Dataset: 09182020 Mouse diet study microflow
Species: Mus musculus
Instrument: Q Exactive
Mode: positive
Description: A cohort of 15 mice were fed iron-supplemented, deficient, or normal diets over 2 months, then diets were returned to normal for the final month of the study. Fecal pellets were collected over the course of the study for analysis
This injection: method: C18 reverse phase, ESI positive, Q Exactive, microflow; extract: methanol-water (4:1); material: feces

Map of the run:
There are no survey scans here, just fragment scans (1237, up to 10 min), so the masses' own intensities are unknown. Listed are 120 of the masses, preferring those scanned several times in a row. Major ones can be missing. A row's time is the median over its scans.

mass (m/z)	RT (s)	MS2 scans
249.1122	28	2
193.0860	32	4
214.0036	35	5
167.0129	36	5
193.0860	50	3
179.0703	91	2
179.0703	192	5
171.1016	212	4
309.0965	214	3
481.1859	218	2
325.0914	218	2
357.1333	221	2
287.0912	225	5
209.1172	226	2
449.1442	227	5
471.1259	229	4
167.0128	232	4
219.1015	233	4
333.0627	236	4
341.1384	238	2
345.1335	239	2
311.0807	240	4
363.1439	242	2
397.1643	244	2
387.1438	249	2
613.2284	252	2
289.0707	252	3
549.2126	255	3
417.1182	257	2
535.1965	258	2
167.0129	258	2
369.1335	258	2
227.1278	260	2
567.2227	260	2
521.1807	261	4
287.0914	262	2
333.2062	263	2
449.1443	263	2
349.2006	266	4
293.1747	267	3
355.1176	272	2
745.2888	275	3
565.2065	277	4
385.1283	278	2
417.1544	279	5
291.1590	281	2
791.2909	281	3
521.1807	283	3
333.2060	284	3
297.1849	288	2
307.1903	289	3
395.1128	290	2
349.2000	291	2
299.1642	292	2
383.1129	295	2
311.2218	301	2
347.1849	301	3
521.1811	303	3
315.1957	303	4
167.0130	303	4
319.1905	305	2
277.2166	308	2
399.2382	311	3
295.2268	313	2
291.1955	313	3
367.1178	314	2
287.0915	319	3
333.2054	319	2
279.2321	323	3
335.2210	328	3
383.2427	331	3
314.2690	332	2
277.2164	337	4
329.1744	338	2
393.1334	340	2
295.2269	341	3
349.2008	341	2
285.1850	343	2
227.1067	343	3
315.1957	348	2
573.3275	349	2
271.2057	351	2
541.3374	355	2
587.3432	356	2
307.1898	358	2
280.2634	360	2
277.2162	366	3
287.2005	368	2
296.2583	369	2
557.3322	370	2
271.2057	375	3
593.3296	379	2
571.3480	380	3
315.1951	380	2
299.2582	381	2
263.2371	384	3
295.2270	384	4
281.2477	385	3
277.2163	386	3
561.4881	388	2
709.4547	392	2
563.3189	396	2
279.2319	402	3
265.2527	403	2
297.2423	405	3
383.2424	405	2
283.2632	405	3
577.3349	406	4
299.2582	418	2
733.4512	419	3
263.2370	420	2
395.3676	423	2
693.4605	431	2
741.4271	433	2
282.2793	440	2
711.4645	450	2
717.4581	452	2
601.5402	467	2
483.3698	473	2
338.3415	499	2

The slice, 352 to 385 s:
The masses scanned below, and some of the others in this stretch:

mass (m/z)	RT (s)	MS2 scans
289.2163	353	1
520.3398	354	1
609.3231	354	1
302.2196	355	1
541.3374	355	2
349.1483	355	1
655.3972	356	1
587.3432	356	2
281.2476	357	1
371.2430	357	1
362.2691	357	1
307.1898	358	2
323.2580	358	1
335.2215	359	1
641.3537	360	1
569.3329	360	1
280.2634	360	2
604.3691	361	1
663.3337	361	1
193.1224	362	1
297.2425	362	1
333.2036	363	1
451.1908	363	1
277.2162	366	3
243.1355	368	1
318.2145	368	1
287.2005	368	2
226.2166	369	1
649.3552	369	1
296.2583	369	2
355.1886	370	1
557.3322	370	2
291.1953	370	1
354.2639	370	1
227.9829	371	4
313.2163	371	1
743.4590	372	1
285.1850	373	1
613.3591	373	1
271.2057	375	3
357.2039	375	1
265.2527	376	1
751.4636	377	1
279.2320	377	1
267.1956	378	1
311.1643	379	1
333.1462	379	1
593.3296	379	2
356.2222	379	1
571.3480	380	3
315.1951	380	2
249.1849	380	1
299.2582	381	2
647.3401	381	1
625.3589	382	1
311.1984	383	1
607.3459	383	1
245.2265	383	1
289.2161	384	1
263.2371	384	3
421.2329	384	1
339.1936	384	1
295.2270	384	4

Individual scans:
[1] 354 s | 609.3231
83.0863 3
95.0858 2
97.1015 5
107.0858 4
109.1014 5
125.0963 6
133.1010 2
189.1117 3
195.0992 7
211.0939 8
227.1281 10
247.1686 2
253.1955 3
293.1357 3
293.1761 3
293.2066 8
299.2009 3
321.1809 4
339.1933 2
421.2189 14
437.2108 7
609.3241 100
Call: By mass alone: 133.1010 C10H13+, 125.0963 C8H13O+, 109.1014 C8H13+, 107.0858 C8H11+, 97.1015 C7H13+, 95.0858 C7H11+. No formula scored well. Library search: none.

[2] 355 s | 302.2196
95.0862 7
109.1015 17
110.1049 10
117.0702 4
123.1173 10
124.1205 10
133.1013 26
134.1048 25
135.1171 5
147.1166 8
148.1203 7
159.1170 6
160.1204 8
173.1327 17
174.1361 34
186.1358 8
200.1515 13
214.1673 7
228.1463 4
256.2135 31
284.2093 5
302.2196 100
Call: Precursor loses H2O to 284.2093, CH2O2 to 256.2135. By mass alone: 135.1171 C10H15+, 133.1013 C10H13+, 123.1173 C9H15+, 109.1015 C8H13+, 95.0862 C7H11+. No formula scored well. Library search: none.

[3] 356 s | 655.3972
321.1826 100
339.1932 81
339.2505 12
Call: Ion formula probably C40H56NaO6+.
Peaks:
- 339.2505: C18H36NaO4+
- 339.1932: C20H28NaO3+
- 321.1826: C20H26NaO2+

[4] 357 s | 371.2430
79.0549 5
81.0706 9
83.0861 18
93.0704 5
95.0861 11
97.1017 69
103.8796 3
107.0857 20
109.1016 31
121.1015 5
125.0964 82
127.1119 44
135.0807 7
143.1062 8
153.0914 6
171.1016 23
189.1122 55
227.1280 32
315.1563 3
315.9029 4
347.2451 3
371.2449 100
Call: Likely formula C20H34O6 ([M+H]+, ion C20H35O6+).
Peaks:
- 371.2449: precursor
- 227.1280: C12H19O4+
- 189.1122: C9H17O4+
- 171.1016: C9H15O3+
- 153.0914: C9H13O2+
- 143.1062: C8H15O2+
- 135.0807: C9H11O+
- 127.1119: C8H15O+
- 125.0964: C8H13O+
- 109.1016: C8H13+
- 107.0857: C8H11+
- 97.1017: C7H13+
- 95.0861: C7H11+
- 93.0704: C7H9+
- 83.0861: C6H11+
- 81.0706: C6H9+
- 79.0549: C6H7+

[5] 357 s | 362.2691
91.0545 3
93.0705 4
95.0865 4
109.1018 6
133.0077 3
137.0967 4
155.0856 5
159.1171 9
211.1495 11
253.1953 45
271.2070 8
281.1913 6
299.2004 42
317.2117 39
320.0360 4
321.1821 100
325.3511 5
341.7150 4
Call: Likely formula C22H32O3 ([M+NH4]+, ion C22H36NO3+). Class: Prenol lipids.
Peaks:
- 317.2117: C20H29O3+
- 299.2004: C20H27O2+
- 281.1913: C20H25O+
- 271.2070: C19H27O+
- 253.1953: C19H25+
- 159.1171: C12H15+
- 155.0856: C12H11+
- 137.0967: C9H13O+
- 109.1018: C8H13+
- 93.0705: C7H9+
Chance of each structure for C22H32O3 [M+NH4]+:
- 7beta-ethoxycallitirisic acid, CCOC1CC2C(C)(C(=O)O)CCCC2(C)c2ccc(C(C)C)cc21 23%
- CCOC(=O)C1(C)CCCC2(C)c3ccc(C(C)C)cc3C(O)CC12 7%
- not listed 70%

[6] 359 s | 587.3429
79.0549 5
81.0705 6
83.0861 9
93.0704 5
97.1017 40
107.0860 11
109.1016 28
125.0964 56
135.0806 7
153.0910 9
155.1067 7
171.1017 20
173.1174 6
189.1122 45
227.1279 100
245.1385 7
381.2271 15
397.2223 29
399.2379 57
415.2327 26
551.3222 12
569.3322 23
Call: Ion formula probably C30H51O11+.
Peaks:
- 569.3322: C30H49O10+
- 551.3222: C30H47O9+
- 415.2327: C21H35O8+
- 399.2379: C21H35O7+
- 397.2223: C21H33O7+
- 381.2271: C21H33O6+
- 245.1385: C12H21O5+
- 227.1279: C12H19O4+
- 189.1122: C9H17O4+
- 173.1174: C9H17O3+
- 171.1017: C9H15O3+
- 155.1067: C9H15O2+
- 153.0910: C9H13O2+
- 135.0806: C9H11O+
- 125.0964: C8H13O+
- 109.1016: C8H13+
- 107.0860: C8H11+
- 97.1017: C7H13+
- 93.0704: C7H9+
- 83.0861: C6H11+
- 81.0705: C6H9+
- 79.0549: C6H7+

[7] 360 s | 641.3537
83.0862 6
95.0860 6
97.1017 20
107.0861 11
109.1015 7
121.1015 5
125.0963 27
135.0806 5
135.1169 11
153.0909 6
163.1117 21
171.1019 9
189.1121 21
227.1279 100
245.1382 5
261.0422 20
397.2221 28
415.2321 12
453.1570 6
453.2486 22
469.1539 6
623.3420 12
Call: Likely formula C33H52O12 ([M+H]+, ion C33H53O12+).
Peaks:
- 453.2486: C24H37O8+
- 397.2221: C21H33O7+
- 245.1382: C12H21O5+
- 227.1279: C12H19O4+
- 189.1121: C9H17O4+
- 171.1019: C9H15O3+
- 163.1117: C11H15O+
- 153.0909: C9H13O2+
- 135.1169: C10H15+
- 135.0806: C9H11O+
- 125.0963: C8H13O+
- 109.1015: C8H13+
- 107.0861: C8H11+
- 97.1017: C7H13+
- 95.0860: C7H11+
- 83.0862: C6H11+

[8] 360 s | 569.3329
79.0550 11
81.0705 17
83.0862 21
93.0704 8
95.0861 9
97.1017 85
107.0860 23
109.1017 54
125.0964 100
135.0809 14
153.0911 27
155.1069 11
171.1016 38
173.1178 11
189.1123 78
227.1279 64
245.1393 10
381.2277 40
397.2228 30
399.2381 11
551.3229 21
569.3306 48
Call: Precursor loses H2O to 551.3229. Candidate ion formulas, none certain: C30H49O10+ 0.89. Top candidate: [M+H]+ of C30H48O10. If C30H49O10+: peaks explained: 551.3229 C30H47O9+, 399.2381 C21H35O7+, 397.2228 C21H33O7+, 381.2277 C21H33O6+, 245.1393 C12H21O5+, 227.1279 C12H19O4+, 189.1123 C9H17O4+, 173.1178 C9H17O3+, 171.1016 C9H15O3+, 155.1069 C9H15O2+, 153.0911 C9H13O2+, 135.0809 C9H11O+, 125.0964 C8H13O+, 109.1017 C8H13+, 107.0860 C8H11+, 97.1017 C7H13+, 95.0861 C7H11+, 93.0704 C7H9+, 83.0862 C6H11+, 81.0705 C6H9+, 79.0550 C6H7+. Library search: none.

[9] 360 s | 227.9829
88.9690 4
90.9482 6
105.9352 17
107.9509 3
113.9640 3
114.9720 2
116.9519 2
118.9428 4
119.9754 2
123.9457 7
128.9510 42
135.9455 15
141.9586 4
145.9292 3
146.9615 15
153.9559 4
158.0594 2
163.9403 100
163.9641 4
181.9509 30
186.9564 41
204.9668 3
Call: Reads as inorganic or metal-containing ion.

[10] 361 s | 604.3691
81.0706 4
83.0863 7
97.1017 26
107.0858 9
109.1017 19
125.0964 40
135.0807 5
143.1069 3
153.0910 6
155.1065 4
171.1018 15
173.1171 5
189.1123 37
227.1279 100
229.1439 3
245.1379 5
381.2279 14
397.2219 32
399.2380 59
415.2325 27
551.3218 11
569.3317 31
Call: Ion formula probably C30H54NO11+.
Peaks:
- 569.3317: C30H49O10+
- 551.3218: C30H47O9+
- 415.2325: C21H35O8+
- 399.2380: C21H35O7+
- 397.2219: C21H33O7+
- 381.2279: C21H33O6+
- 245.1379: C12H21O5+
- 227.1279: C12H19O4+
- 189.1123: C9H17O4+
- 173.1171: C9H17O3+
- 171.1018: C9H15O3+
- 155.1065: C9H15O2+
- 153.0910: C9H13O2+
- 135.0807: C9H11O+
- 125.0964: C8H13O+
- 109.1017: C8H13+
- 107.0858: C8H11+
- 97.1017: C7H13+
- 83.0863: C6H11+

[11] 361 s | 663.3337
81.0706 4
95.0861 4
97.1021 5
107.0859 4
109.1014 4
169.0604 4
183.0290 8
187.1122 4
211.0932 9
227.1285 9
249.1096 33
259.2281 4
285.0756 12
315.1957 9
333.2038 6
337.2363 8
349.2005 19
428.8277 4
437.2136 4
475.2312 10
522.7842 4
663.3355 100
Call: Appears at about the same time as scan 7, and together they fit one molecule, C33H52O12, as [M+H]+ there and [M+Na]+ here. That would make the ion C33H52NaO12+.
Peaks:
- 663.3355: precursor
- 475.2312: C24H36NaO8+
- 337.2363: C18H34NaO4+
- 333.2038: C18H30NaO4+
- 315.1957: C20H27O3+
- 285.0756: C16H13O5+
- 259.2281: C15H31O3+
- 249.1096: C12H18NaO4+
- 227.1285: C12H19O4+
- 187.1122: C13H15O+
- 183.0290: C8H7O5+
- 109.1014: C8H13+
- 107.0859: C8H11+
- 97.1021: C7H13+
- 95.0861: C7H11+
- 81.0706: C6H9+

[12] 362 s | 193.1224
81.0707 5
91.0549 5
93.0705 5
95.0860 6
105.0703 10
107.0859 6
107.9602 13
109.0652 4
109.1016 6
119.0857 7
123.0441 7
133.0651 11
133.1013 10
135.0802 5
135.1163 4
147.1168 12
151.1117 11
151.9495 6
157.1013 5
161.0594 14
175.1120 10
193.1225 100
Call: Ion formula C12H17O2+; adduct and structure open.
Peaks:
- 193.1225: precursor
- 175.1120: C12H15O+
- 157.1013: C12H13+
- 151.1117: C10H15O+
- 147.1168: C11H15+
- 135.1163: C10H15+
- 135.0802: C9H11O+
- 133.1013: C10H13+
- 133.0651: C9H9O+
- 123.0441: C7H7O2+
- 119.0857: C9H11+
- 109.1016: C8H13+
- 109.0652: C7H9O+
- 107.0859: C8H11+
- 105.0703: C8H9+
- 95.0860: C7H11+
- 93.0705: C7H9+
- 91.0549: C7H7+
- 81.0707: C6H9+
Chance of each structure for C12H16O2 [M+H]+:
- Senkyunolide A, CCCCC1OC(=O)C2=C1CCC=C2 10%
- not listed 90%

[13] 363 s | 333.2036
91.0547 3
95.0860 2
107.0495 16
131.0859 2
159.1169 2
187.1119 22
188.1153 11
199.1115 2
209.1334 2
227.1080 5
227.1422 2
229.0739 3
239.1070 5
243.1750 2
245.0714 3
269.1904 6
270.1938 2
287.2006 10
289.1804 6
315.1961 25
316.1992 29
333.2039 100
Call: Ion formula probably C18H30NaO4+. The call may need more than this one scan.

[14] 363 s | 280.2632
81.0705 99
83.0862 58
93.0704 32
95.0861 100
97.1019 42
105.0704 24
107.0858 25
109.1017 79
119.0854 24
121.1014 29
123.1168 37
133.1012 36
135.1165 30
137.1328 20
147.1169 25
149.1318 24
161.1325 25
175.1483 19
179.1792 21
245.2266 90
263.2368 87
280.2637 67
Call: Likely the lipid FA 18:2 amide (C18H33NO, [M+H]+).
Peaks:
- 280.2637: precursor
- 263.2368: C18H31O+
- 245.2266: C18H29+
- 179.1792: C13H23+
- 149.1318: C11H17+
- 147.1169: C11H15+
- 137.1328: C10H17+
- 135.1165: C10H15+
- 133.1012: C10H13+
- 123.1168: C9H15+
- 119.0854: C9H11+
- 109.1017: C8H13+
- 107.0858: C8H11+
- 105.0704: C8H9+
- 97.1019: C7H13+
- 95.0861: C7H11+
- 93.0704: C7H9+
- 83.0862: C6H11+
- 81.0705: C6H9+

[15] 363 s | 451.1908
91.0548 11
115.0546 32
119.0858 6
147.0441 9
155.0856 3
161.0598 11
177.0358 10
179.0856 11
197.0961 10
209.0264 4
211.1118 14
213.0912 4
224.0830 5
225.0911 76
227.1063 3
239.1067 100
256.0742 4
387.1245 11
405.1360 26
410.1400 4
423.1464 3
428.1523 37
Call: By mass alone: 119.0858 C9H11+, 115.0546 C9H7+, 91.0548 C7H7+. No formula scored well. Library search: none.

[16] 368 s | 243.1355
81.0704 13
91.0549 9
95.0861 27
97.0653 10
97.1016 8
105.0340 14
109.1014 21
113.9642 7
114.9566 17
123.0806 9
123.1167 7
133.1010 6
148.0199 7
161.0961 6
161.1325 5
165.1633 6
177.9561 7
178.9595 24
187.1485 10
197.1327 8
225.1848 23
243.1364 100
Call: By mass alone: 161.1325 C12H17+, 161.0961 C11H13O+, 133.1010 C10H13+, 123.1167 C9H15+, 123.0806 C8H11O+, 109.1014 C8H13+, 97.1016 C7H13+, 97.0653 C6H9O+, 95.0861 C7H11+, 81.0704 C6H9+. No formula scored well. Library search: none.

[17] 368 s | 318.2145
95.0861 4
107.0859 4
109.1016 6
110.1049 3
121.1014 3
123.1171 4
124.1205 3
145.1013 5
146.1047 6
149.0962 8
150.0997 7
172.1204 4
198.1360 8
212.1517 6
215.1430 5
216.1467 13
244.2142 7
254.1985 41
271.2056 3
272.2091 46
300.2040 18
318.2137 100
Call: Precursor loses H2O to 300.2040, CH2O2 to 272.2091, CH2O2 + H2O to 254.1985, C2H2O3 to 244.2142. By mass alone: 149.0962 C10H13O+, 123.1171 C9H15+, 109.1016 C8H13+, 107.0859 C8H11+, 95.0861 C7H11+. No formula scored well. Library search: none.

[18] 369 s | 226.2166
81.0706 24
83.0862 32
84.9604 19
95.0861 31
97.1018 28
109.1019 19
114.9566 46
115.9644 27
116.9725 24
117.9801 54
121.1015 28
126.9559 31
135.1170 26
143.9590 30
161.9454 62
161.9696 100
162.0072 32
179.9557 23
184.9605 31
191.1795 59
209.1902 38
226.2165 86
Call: Ion formula probably C14H28NO+. The call may need more than this one scan. Much of the strong signal is not assigned to this ion.

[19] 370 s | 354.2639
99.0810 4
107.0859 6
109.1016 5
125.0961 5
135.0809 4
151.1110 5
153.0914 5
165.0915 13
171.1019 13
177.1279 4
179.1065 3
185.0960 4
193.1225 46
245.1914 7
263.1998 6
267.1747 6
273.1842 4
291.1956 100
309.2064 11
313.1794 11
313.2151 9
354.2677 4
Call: Likely formula C20H32O4 ([M+NH4]+, ion C20H36NO4+).
Peaks:
- 354.2677: precursor
- 309.2064: C18H29O4+
- 291.1956: C18H27O3+
- 245.1914: C17H25O+
- 193.1225: C12H17O2+
- 171.1019: C9H15O3+
- 165.0915: C10H13O2+
- 153.0914: C9H13O2+
- 135.0809: C9H11O+
- 125.0961: C8H13O+
- 109.1016: C8H13+
- 107.0859: C8H11+
- 99.0810: C6H11O+

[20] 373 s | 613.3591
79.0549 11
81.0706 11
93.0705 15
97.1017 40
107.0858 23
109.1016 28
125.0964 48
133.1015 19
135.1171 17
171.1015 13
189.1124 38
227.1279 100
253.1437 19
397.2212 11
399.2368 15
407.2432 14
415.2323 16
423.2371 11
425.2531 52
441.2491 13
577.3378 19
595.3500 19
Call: Likely formula C32H52O11 ([M+H]+, ion C32H53O11+).
Peaks:
- 595.3500: C32H51O10+
- 577.3378: C32H49O9+
- 441.2491: C23H37O8+
- 425.2531: C23H37O7+
- 415.2323: C21H35O8+
- 407.2432: C23H35O6+
- 253.1437: C14H21O4+
- 227.1279: C12H19O4+
- 189.1124: C9H17O4+
- 171.1015: C9H15O3+
- 135.1171: C10H15+
- 133.1015: C10H13+
- 125.0964: C8H13O+
- 109.1016: C8H13+
- 107.0858: C8H11+
- 97.1017: C7H13+
- 93.0705: C7H9+
- 81.0706: C6H9+
- 79.0549: C6H7+

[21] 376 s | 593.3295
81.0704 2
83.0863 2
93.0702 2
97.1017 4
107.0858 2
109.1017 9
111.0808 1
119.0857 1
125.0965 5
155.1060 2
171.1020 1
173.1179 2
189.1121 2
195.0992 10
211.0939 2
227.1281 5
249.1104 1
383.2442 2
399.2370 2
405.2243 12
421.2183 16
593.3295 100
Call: Ion formula probably C30H50NaO10+.
Peaks:
- 593.3295: precursor
- 399.2370: C19H36NaO7+
- 383.2442: C21H35O6+
- 249.1104: C12H18NaO4+
- 227.1281: C12H19O4+
- 211.0939: C9H16NaO4+
- 195.0992: C9H16NaO3+
- 189.1121: C9H17O4+
- 173.1179: C9H17O3+
- 171.1020: C9H15O3+
- 155.1060: C9H15O2+
- 125.0965: C8H13O+
- 119.0857: C9H11+
- 111.0808: C7H11O+
- 109.1017: C8H13+
- 107.0858: C8H11+
- 97.1017: C7H13+
- 93.0702: C7H9+
- 83.0863: C6H11+
- 81.0704: C6H9+

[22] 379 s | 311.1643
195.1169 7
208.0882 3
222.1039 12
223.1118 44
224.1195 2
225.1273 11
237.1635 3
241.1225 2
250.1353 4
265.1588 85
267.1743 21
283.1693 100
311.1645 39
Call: Ion formula C20H23O3+; adduct and structure open.
Peaks:
- 311.1645: precursor
- 283.1693: C19H23O2+
- 267.1743: C19H23O+
- 265.1588: C19H21O+
- 225.1273: C16H17O+
- 223.1118: C16H15O+
- 222.1039: C16H14O+•
- 195.1169: C15H15+

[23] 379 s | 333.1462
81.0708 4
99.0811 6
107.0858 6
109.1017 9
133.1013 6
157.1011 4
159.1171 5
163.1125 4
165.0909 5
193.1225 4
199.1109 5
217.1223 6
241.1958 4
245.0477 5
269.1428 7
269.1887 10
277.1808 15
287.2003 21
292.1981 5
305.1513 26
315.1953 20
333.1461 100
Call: Ion formula C20H22NaO3+; adduct and structure open. This ion alone may not settle the call.
Peaks:
- 333.1461: precursor
- 305.1513: C19H22NaO2+
- 217.1223: C14H17O2+
- 193.1225: C12H17O2+
- 165.0909: C10H13O2+
- 163.1125: C11H15O+
- 159.1171: C12H15+
- 157.1011: C12H13+
- 133.1013: C10H13+
- 109.1017: C8H13+
- 107.0858: C8H11+
- 99.0811: C6H11O+
- 81.0708: C6H9+

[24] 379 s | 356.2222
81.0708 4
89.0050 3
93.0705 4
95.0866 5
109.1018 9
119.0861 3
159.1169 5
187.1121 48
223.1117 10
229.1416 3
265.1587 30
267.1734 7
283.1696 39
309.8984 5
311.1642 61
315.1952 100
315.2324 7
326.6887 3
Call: Ion formula C22H30NO3+; adduct and structure open. This ion alone may not settle the call.
Peaks:
- 315.1952: C20H27O3+
- 311.1642: C20H23O3+
- 283.1696: C19H23O2+
- 265.1587: C19H21O+
- 223.1117: C16H15O+
- 187.1121: C13H15O+
- 159.1169: C12H15+
- 109.1018: C8H13+
- 95.0866: C7H11+
- 93.0705: C7H9+

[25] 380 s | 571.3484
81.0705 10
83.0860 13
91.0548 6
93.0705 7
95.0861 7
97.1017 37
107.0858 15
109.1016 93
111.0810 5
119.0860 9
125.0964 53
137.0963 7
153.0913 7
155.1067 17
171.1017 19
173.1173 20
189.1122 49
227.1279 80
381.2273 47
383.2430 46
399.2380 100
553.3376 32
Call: Ion formula probably C30H51O10+.
Peaks:
- 553.3376: C30H49O9+
- 399.2380: C21H35O7+
- 383.2430: C21H35O6+
- 381.2273: C21H33O6+
- 227.1279: C12H19O4+
- 189.1122: C9H17O4+
- 173.1173: C9H17O3+
- 171.1017: C9H15O3+
- 155.1067: C9H15O2+
- 153.0913: C9H13O2+
- 137.0963: C9H13O+
- 125.0964: C8H13O+
- 119.0860: C9H11+
- 111.0810: C7H11O+
- 109.1016: C8H13+
- 107.0858: C8H11+
- 97.1017: C7H13+
- 95.0861: C7H11+
- 93.0705: C7H9+
- 91.0548: C7H7+
- 83.0860: C6H11+
- 81.0705: C6H9+

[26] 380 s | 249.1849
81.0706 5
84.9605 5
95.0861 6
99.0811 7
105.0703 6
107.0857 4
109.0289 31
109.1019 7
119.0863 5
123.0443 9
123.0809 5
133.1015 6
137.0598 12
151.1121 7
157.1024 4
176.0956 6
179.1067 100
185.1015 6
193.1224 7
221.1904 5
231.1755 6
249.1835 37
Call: Ion formula C16H25O2+; adduct and structure open.
Peaks:
- 249.1835: precursor
- 231.1755: C16H23O+
- 221.1904: C15H25O+
- 193.1224: C12H17O2+
- 179.1067: C11H15O2+
- 151.1121: C10H15O+
- 137.0598: C8H9O2+
- 133.1015: C10H13+
- 123.0809: C8H11O+
- 123.0443: C7H7O2+
- 119.0863: C9H11+
- 109.1019: C8H13+
- 109.0289: C6H5O2+
- 107.0857: C8H11+
- 105.0703: C8H9+
- 99.0811: C6H11O+
- 95.0861: C7H11+
- 81.0706: C6H9+

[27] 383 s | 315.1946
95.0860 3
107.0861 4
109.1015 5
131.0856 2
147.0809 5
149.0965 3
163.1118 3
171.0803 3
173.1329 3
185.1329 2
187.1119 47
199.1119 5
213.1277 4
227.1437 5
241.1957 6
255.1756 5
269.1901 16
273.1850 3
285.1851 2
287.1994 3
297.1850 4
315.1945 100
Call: C20H26O3, [M+H]+: 1,4a-dimethyl-9-oxo-7-propan-2-yl-3,4,10,10a-tetrahydro-2H-phenanthrene-1-carboxylic acid or an isomer (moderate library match). CC(C)c1ccc2c(c1)C(=O)CC1C(C)(C(=O)O)CCCC21C. Class: Lipids and lipid-like molecules / Prenol lipids.
Peaks:
- 315.1945: precursor
- 269.1901: C19H25O+
- 227.1437: C16H19O+
- 213.1277: C15H17O+
- 199.1119: C14H15O+
- 187.1119: C13H15O+
- 173.1329: C13H17+
- 171.0803: C12H11O+
- 147.0809: C10H11O+
- 131.0856: C10H11+

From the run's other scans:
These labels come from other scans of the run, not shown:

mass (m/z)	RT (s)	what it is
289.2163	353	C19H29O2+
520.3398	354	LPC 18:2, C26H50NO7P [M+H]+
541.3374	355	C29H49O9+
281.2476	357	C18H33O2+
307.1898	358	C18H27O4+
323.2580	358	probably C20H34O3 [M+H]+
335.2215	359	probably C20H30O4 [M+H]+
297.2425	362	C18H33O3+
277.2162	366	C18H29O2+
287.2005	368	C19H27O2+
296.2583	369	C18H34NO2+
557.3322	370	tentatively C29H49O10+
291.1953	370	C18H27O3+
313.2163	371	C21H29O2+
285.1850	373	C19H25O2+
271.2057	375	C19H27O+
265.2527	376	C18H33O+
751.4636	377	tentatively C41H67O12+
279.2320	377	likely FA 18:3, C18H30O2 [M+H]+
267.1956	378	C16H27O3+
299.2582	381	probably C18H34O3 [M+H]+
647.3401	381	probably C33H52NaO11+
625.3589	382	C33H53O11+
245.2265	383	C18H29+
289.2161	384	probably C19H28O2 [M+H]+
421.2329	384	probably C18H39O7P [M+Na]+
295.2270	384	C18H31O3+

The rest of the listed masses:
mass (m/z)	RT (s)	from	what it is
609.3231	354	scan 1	not assigned
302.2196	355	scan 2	not assigned
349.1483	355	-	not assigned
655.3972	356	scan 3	tentatively C40H56NaO6+
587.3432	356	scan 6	tentatively C30H51O11+
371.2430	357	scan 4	probably C20H34O6 [M+H]+
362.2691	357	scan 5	probably C22H32O3 [M+NH4]+
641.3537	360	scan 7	probably C33H52O12 [M+H]+
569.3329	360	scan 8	not assigned
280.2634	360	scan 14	likely FA 18:2 amide, C18H33NO [M+H]+
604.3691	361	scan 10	tentatively C30H54NO11+
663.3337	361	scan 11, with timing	probably [M+Na]+ of the molecule that gives 641.3537 (C33H52O12)
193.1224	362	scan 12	C12H17O2+
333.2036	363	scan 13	tentatively C18H30NaO4+
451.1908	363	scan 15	not assigned
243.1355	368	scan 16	not assigned
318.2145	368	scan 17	not assigned
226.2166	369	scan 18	tentatively C14H28NO+ (the spectrum may be mixed)
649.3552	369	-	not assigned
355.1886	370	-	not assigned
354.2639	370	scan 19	probably C20H32O4 [M+NH4]+
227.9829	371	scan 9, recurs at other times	probably an inorganic or metal-containing ion (perhaps background, or a peak's tail)
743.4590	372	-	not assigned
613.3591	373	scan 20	probably C32H52O11 [M+H]+
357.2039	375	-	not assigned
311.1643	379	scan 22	C20H23O3+
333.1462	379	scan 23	probably C20H22NaO3+
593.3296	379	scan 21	tentatively C30H50NaO10+
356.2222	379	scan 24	probably C22H30NO3+
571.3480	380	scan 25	tentatively C30H51O10+
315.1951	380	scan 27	tentatively 1,4a-dimethyl-9-oxo-7-propan-2-yl-3,4,10,10a-tetrahydro-2H-phenanthrene-1-carboxylic acid or an isomer, C20H26O3 [M+H]+
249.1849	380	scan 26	C16H25O2+
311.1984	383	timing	probably [M+Na]+ of the molecule that gives 289.2161 (C19H28O2)
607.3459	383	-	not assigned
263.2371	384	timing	probably [M+H-2H2O]+ of the molecule that gives 299.2582 (C18H34O3)
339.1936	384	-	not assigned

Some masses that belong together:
- At 360 s, 2 masses probably come from one molecule, C33H52O12: 641.3537 [M+H]+ and 663.3337 [M+Na]+.
- At 381 s, 2 masses probably come from one molecule, C18H34O3: 299.2582 [M+H]+ and 263.2371 [M+H-2H2O]+.
- At 384 s, 2 masses probably come from one molecule, C19H28O2: 289.2161 [M+H]+ and 311.1984 [M+Na]+.